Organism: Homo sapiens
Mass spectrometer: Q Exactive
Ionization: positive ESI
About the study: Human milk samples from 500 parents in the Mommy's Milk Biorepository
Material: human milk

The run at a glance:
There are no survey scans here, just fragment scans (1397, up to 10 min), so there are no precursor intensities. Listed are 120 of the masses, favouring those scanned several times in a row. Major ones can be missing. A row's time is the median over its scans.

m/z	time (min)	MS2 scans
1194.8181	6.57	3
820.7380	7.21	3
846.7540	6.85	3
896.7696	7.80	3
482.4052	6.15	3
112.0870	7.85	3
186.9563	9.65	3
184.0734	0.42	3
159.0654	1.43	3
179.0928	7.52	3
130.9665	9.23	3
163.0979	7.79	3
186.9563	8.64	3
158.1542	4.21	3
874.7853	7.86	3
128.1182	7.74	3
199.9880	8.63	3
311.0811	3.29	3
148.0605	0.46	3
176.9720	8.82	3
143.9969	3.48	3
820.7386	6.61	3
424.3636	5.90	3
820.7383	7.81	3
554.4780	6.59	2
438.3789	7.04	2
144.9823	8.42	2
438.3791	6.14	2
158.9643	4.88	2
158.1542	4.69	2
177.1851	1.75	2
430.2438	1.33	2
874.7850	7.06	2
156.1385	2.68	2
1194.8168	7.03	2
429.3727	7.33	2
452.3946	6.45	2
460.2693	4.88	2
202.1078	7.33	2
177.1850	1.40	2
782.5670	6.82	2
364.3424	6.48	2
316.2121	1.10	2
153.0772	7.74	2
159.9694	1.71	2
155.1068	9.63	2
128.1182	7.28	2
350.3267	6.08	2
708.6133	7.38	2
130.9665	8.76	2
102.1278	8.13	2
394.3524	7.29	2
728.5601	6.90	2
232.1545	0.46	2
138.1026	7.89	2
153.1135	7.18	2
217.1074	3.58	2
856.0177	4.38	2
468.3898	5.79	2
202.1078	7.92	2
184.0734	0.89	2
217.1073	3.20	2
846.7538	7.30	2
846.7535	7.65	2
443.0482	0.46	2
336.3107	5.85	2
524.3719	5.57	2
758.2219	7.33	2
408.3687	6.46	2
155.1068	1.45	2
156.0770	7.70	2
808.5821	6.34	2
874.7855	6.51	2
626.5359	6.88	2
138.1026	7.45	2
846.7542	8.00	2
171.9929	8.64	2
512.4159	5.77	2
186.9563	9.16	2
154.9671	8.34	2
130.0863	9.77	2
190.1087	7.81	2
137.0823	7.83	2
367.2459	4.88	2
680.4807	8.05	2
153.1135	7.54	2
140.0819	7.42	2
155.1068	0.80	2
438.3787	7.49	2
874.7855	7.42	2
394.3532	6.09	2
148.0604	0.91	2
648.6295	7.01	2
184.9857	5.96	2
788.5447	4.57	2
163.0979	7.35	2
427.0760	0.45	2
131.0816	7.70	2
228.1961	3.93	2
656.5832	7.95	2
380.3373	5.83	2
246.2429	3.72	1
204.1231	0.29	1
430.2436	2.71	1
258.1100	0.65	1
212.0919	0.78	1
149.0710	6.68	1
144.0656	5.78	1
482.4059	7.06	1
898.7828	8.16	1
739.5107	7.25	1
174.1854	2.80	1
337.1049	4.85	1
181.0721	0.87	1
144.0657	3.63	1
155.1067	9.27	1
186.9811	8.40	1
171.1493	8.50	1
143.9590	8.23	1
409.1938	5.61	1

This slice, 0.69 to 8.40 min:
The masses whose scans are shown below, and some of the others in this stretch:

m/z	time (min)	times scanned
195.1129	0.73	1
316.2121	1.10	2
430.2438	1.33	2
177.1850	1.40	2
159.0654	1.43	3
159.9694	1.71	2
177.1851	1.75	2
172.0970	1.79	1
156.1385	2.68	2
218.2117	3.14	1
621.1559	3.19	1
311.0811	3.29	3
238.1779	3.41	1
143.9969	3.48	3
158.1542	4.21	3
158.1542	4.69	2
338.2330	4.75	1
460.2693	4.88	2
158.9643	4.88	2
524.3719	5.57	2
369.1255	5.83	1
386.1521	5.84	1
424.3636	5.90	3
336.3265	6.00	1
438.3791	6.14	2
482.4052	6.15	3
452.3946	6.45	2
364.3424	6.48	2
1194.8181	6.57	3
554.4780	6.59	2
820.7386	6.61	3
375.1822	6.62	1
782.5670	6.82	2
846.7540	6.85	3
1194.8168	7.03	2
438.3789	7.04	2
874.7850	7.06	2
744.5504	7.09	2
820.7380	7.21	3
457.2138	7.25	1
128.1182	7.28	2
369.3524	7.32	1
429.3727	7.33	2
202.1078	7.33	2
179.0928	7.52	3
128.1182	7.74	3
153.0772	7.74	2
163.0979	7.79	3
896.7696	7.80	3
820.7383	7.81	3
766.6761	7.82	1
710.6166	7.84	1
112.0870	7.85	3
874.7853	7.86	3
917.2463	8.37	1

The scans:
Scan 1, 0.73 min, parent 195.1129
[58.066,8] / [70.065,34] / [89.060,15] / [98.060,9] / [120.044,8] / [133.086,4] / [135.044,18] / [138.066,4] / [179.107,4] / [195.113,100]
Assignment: Best ion formula, uncertain: C10H15N2O2+.
Structure candidates for C10H14N2O2 [M+H]+, most likely first: O=C1C2CCCN2C(=O)C2CCCN12 (21%); not listed (79%)
Fragment ions: m/z 195.113 precursor; m/z 135.044 C8H7O2+ (loss of C2H8N2); m/z 120.044 C7H6NO+ (loss of C3H9NO); m/z 98.060 C5H8NO+ (loss of C5H7NO); m/z 70.065 C4H8N+; m/z 58.066 C3H8N+

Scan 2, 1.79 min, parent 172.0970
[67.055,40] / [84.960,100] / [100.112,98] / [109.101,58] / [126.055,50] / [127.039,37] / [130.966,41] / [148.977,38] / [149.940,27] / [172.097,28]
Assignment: Composition C8H14NO3+; not identified further.
Fragment ions: m/z 172.097 precursor; m/z 127.039 C6H7O3+ (loss of C2H7N); m/z 126.055 C6H8NO2+ (loss of C2H6O); m/z 100.112 C6H14N+ (loss of C2O3); m/z 67.055 C5H7+

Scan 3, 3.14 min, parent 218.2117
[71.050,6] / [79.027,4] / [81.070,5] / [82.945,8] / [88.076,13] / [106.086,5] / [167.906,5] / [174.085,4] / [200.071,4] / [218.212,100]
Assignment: Composition C12H28NO2+; not identified further.
Fragment ions: m/z 218.212 precursor; m/z 106.086 C4H12NO2+; m/z 88.076 C4H10NO+; m/z 81.070 C6H9+; m/z 71.050 C4H7O+

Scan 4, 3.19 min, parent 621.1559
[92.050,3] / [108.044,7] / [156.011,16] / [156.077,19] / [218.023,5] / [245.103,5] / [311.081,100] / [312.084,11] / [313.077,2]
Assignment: Composition C24H29N8O8S2+; not identified further. Likely class: Benzene and substituted derivatives.
Fragment ions: m/z 156.077 C6H10N3O2+; m/z 156.011 C6H6NO2S+; m/z 108.044 C6H6NO+

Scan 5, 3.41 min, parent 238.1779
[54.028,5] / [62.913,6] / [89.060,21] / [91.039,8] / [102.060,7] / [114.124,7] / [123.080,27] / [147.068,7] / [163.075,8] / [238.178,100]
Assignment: Composition C12H25NNaO2+; not identified further. Another ion of the same compound would help confirm this.
Fragment ions: m/z 238.178 precursor; m/z 123.080 C8H11O+

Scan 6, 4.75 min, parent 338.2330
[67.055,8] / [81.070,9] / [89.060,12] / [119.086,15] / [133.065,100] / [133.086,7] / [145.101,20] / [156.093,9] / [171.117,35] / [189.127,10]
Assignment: Best ion formula, uncertain: C19H32NO4+.
Fragment ions: m/z 189.127 C13H17O+; m/z 171.117 C13H15+; m/z 145.101 C11H13+; m/z 133.065 C9H9O+; m/z 119.086 C9H11+; m/z 81.070 C6H9+; m/z 67.055 C5H7+

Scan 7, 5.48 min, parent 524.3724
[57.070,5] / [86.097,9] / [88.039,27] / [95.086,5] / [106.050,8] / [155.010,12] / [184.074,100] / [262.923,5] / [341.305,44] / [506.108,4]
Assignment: Composition C26H55NO7P+; not identified further. Likely class: Glycerophospholipids. This scan alone may not settle the call.
Fragment ions: m/z 341.305 C21H41O3+; m/z 184.074 C5H15NO4P+; m/z 155.010 C3H8O5P+; m/z 106.050 C3H8NO3+; m/z 95.086 C7H11+; m/z 88.039 C3H6NO2+; m/z 86.097 C5H12N+; m/z 57.070 C4H9+

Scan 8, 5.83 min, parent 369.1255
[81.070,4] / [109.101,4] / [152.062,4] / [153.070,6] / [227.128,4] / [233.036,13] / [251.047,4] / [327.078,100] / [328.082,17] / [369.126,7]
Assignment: Tentatively 2-Isopropylphenyl diphenyl phosphate, CC(C)c1ccccc1OP(=O)(Oc1ccccc1)Oc1ccccc1 (C21H21O4P, [M+H]+). Likely class: Organic phosphoric acids and derivatives.
Structure candidates for C21H21O4P [M+H]+, most likely first: 2-Isopropylphenyl diphenyl phosphate, CC(C)c1ccccc1OP(=O)(Oc1ccccc1)Oc1ccccc1 (56%); diphenyl (4-propan-2-ylphenyl) phosphate, CC(C)c1ccc(OP(=O)(Oc2ccccc2)Oc2ccccc2)cc1 (6%); diphenyl (3-propan-2-ylphenyl) phosphate, CC(C)c1cccc(OP(=O)(Oc2ccccc2)Oc2ccccc2)c1 (3%); not listed (35%)
Fragment ions: m/z 369.126 precursor; m/z 327.078 C18H16O4P+ (loss of C3H6); m/z 233.036 C12H10O3P+; m/z 153.070 C12H9+; m/z 81.070 C6H9+

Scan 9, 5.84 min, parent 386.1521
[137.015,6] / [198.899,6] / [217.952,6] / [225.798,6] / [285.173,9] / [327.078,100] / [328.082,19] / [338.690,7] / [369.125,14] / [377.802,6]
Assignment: Elutes with scan 8, and together they fit one molecule, C21H21O4P, as [M+H]+ there and [M+NH4]+ here. Tentatively 2-Isopropylphenyl diphenyl phosphate, CC(C)c1ccccc1OP(=O)(Oc1ccccc1)Oc1ccccc1 (C21H21O4P, [M+NH4]+). Likely class: Organic phosphoric acids and derivatives. This scan alone may not settle the call.
Structure candidates for C21H21O4P [M+NH4]+, most likely first: 2-Isopropylphenyl diphenyl phosphate, CC(C)c1ccccc1OP(=O)(Oc1ccccc1)Oc1ccccc1 (52%); diphenyl (4-propan-2-ylphenyl) phosphate, CC(C)c1ccc(OP(=O)(Oc2ccccc2)Oc2ccccc2)cc1 (3%); not listed (45%)
Fragment ions: m/z 369.125 C21H22O4P+ (loss of NH3); m/z 327.078 C18H16O4P+ (loss of C3H9N)

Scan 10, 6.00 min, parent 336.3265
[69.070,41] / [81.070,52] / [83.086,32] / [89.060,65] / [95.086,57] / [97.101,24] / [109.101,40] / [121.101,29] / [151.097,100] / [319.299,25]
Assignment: Best ion formula, uncertain: C22H42NO+. This scan alone may not settle the call.
Fragment ions: m/z 319.299 C22H39O+ (loss of NH3); m/z 121.101 C9H13+; m/z 109.101 C8H13+; m/z 97.101 C7H13+; m/z 95.086 C7H11+; m/z 83.086 C6H11+; m/z 81.070 C6H9+; m/z 69.070 C5H9+

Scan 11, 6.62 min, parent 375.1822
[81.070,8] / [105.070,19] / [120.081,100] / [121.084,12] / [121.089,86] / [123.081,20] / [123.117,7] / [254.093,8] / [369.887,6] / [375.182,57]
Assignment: By mass alone: 123.117 C9H15+, 123.081 C8H11O+, 120.081 C8H10N+, 105.070 C8H9+, 81.070 C6H9+. Often a marker: 120.081 (phenylalanine immonium); isomers are possible. Formula candidates: C22H23N4O2+, score 0.34. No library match.

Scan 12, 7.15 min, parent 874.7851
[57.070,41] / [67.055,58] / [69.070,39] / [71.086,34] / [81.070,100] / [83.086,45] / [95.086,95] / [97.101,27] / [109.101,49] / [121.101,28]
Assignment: Best ion formula, uncertain: C55H104NO6+.
Fragment ions: m/z 121.101 C9H13+; m/z 109.101 C8H13+; m/z 97.101 C7H13+; m/z 95.086 C7H11+; m/z 83.086 C6H11+; m/z 81.070 C6H9+; m/z 71.086 C5H11+; m/z 69.070 C5H9+; m/z 67.055 C5H7+; m/z 57.070 C4H9+

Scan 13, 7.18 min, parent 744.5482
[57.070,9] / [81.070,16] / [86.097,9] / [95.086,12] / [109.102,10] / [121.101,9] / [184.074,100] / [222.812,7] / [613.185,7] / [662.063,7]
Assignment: By mass alone: 121.101 C9H13+, 109.102 C8H13+, 95.086 C7H11+, 86.097 C5H12N+, 81.070 C6H9+. No formula scored well. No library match.

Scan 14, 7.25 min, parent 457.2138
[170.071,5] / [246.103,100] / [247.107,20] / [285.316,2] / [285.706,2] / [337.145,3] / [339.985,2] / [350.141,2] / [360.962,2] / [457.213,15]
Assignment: Tentatively Sudan Black B, CC1(C)Nc2cccc3c(N=Nc4ccc(N=Nc5ccccc5)c5ccccc45)ccc(c23)N1 (C29H24N6, [M+H]+).
Structure candidates for C29H24N6 [M+H]+, most likely first: Sudan Black B, CC1(C)Nc2cccc3c(N=Nc4ccc(N=Nc5ccccc5)c5ccccc45)ccc(c23)N1 (67%); CC1(C)Nc2cccc3ccc(N=Nc4ccc(N=Nc5ccccc5)c5ccccc45)c(c23)N1 (8%); not listed (25%)
Fragment ions: m/z 457.213 precursor; m/z 246.103 C16H12N3+; m/z 170.071 C10H8N3+

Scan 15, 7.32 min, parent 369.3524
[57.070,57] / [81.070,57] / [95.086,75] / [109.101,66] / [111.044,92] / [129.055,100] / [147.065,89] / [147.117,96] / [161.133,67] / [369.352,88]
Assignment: Composition C27H45+; not identified further. Likely class: Steroids and steroid derivatives.
Structure candidates, most likely first: Cholesterol, CC(C)CCCC(C)C1CCC2C3CC=C4CC(O)CCC4(C)C3CCC12C as [M+H-H2O]+ (6%); 5-beta-cholestan-3-beta,6-beta-diol, CC(C)CCCC(C)C1CCC2C3CC(O)C4CC(O)CCC4(C)C3CCC12C as [M+H-2H2O]+ (5%); CC(C)CCCC(C)C1CCC2C3CCC4CC(O)CC(O)C4(C)C3CCC12C as [M+H-2H2O]+ (3%); not listed (86%)
Fragment ions: m/z 369.352 precursor; m/z 161.133 C12H17+; m/z 147.117 C11H15+; m/z 109.101 C8H13+; m/z 95.086 C7H11+; m/z 81.070 C6H9+; m/z 57.070 C4H9+

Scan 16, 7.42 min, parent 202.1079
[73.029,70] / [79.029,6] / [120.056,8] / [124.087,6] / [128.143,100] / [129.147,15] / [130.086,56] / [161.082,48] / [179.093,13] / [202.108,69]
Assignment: Composition C9H16NO4+; not identified further. This scan alone may not settle the call.

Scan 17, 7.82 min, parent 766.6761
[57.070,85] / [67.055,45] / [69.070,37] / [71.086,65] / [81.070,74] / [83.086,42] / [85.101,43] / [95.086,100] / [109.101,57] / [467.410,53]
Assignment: By mass alone: 109.101 C8H13+, 95.086 C7H11+, 85.101 C6H13+, 83.086 C6H11+, 81.070 C6H9+, 71.086 C5H11+, 69.070 C5H9+, 67.055 C5H7+. No formula scored well. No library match.

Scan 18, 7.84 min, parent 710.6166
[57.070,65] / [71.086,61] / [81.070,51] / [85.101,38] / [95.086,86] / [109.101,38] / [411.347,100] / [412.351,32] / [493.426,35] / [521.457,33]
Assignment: By mass alone: 109.101 C8H13+, 95.086 C7H11+, 85.101 C6H13+, 81.070 C6H9+, 71.086 C5H11+. No formula scored well. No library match.

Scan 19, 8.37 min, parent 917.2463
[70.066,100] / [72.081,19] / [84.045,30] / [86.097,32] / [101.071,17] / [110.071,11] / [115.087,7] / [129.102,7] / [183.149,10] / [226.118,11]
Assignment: By mass alone: 129.102 C6H13N2O+, 115.087 C5H11N2O+, 110.071 C5H8N3+, 101.071 C4H9N2O+, 86.097 C5H12N+, 84.045 C4H6NO+, 72.081 C4H10N+, 70.066 C4H8N+. Often a marker: 86.097 (leucine or isoleucine immonium), 84.045 (glutamate or glutamine fragment), 70.066 (proline immonium); isomers are possible. No formula scored well. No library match.

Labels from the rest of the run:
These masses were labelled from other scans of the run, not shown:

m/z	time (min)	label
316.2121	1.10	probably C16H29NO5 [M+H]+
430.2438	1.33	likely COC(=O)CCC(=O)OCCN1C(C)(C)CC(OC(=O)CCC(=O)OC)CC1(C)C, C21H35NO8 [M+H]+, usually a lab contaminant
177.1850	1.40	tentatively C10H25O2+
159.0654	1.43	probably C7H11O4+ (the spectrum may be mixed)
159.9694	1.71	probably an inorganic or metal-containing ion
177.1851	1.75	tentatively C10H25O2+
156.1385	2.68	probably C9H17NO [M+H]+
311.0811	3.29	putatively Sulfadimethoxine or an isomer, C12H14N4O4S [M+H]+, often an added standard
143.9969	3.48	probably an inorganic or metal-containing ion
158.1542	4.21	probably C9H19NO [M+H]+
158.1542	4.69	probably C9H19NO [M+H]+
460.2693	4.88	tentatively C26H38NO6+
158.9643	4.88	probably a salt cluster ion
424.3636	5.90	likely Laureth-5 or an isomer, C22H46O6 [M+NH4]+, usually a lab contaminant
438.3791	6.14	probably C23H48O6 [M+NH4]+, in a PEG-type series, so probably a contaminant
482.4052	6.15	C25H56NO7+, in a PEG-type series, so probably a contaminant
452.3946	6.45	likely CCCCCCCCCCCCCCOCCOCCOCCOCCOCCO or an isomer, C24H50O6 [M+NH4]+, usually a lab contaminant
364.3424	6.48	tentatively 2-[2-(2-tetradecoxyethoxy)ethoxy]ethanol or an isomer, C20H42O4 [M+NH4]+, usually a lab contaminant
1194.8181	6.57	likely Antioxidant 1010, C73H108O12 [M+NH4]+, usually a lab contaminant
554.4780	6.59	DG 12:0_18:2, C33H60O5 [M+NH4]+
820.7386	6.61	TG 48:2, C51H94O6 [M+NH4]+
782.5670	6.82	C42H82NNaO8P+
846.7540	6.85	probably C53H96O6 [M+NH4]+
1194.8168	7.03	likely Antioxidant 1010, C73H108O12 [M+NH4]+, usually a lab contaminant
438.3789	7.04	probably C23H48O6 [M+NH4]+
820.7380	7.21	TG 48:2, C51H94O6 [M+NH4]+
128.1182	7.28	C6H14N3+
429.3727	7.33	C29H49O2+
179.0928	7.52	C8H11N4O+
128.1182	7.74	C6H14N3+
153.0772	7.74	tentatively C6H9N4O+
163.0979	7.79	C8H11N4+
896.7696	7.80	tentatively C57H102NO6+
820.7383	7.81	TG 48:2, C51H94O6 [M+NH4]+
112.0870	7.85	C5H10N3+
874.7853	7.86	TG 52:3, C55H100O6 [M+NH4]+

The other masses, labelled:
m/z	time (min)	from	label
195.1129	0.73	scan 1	tentatively C10H15N2O2+
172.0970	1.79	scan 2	C8H14NO3+
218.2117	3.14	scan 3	C12H28NO2+
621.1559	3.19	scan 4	C24H29N8O8S2+
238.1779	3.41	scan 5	probably C12H25NNaO2+
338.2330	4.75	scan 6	tentatively C19H32NO4+
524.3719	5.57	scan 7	probably C26H55NO7P+
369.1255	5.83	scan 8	tentatively 2-Isopropylphenyl diphenyl phosphate, C21H21O4P [M+H]+, usually a lab contaminant
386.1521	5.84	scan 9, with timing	probably [M+NH4]+ of the molecule that gives 369.1255 (tentatively 2-Isopropylphenyl diphenyl phosphate), usually a lab contaminant
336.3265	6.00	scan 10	tentatively C22H42NO+
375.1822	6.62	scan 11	not assigned
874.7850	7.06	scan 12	tentatively C55H104NO6+
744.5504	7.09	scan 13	not assigned
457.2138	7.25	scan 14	tentatively Sudan Black B, C29H24N6 [M+H]+, usually a lab contaminant
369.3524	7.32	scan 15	C27H45+
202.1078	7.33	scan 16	probably C9H16NO4+
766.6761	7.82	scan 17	not assigned
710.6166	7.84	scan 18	not assigned
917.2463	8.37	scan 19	not assigned

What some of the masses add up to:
- At 5.83 min, 2 masses probably come from one molecule, tentatively 2-Isopropylphenyl diphenyl phosphate (C21H21O4P), usually a lab contaminant: 369.1255 [M+H]+ and 386.1521 [M+NH4]+.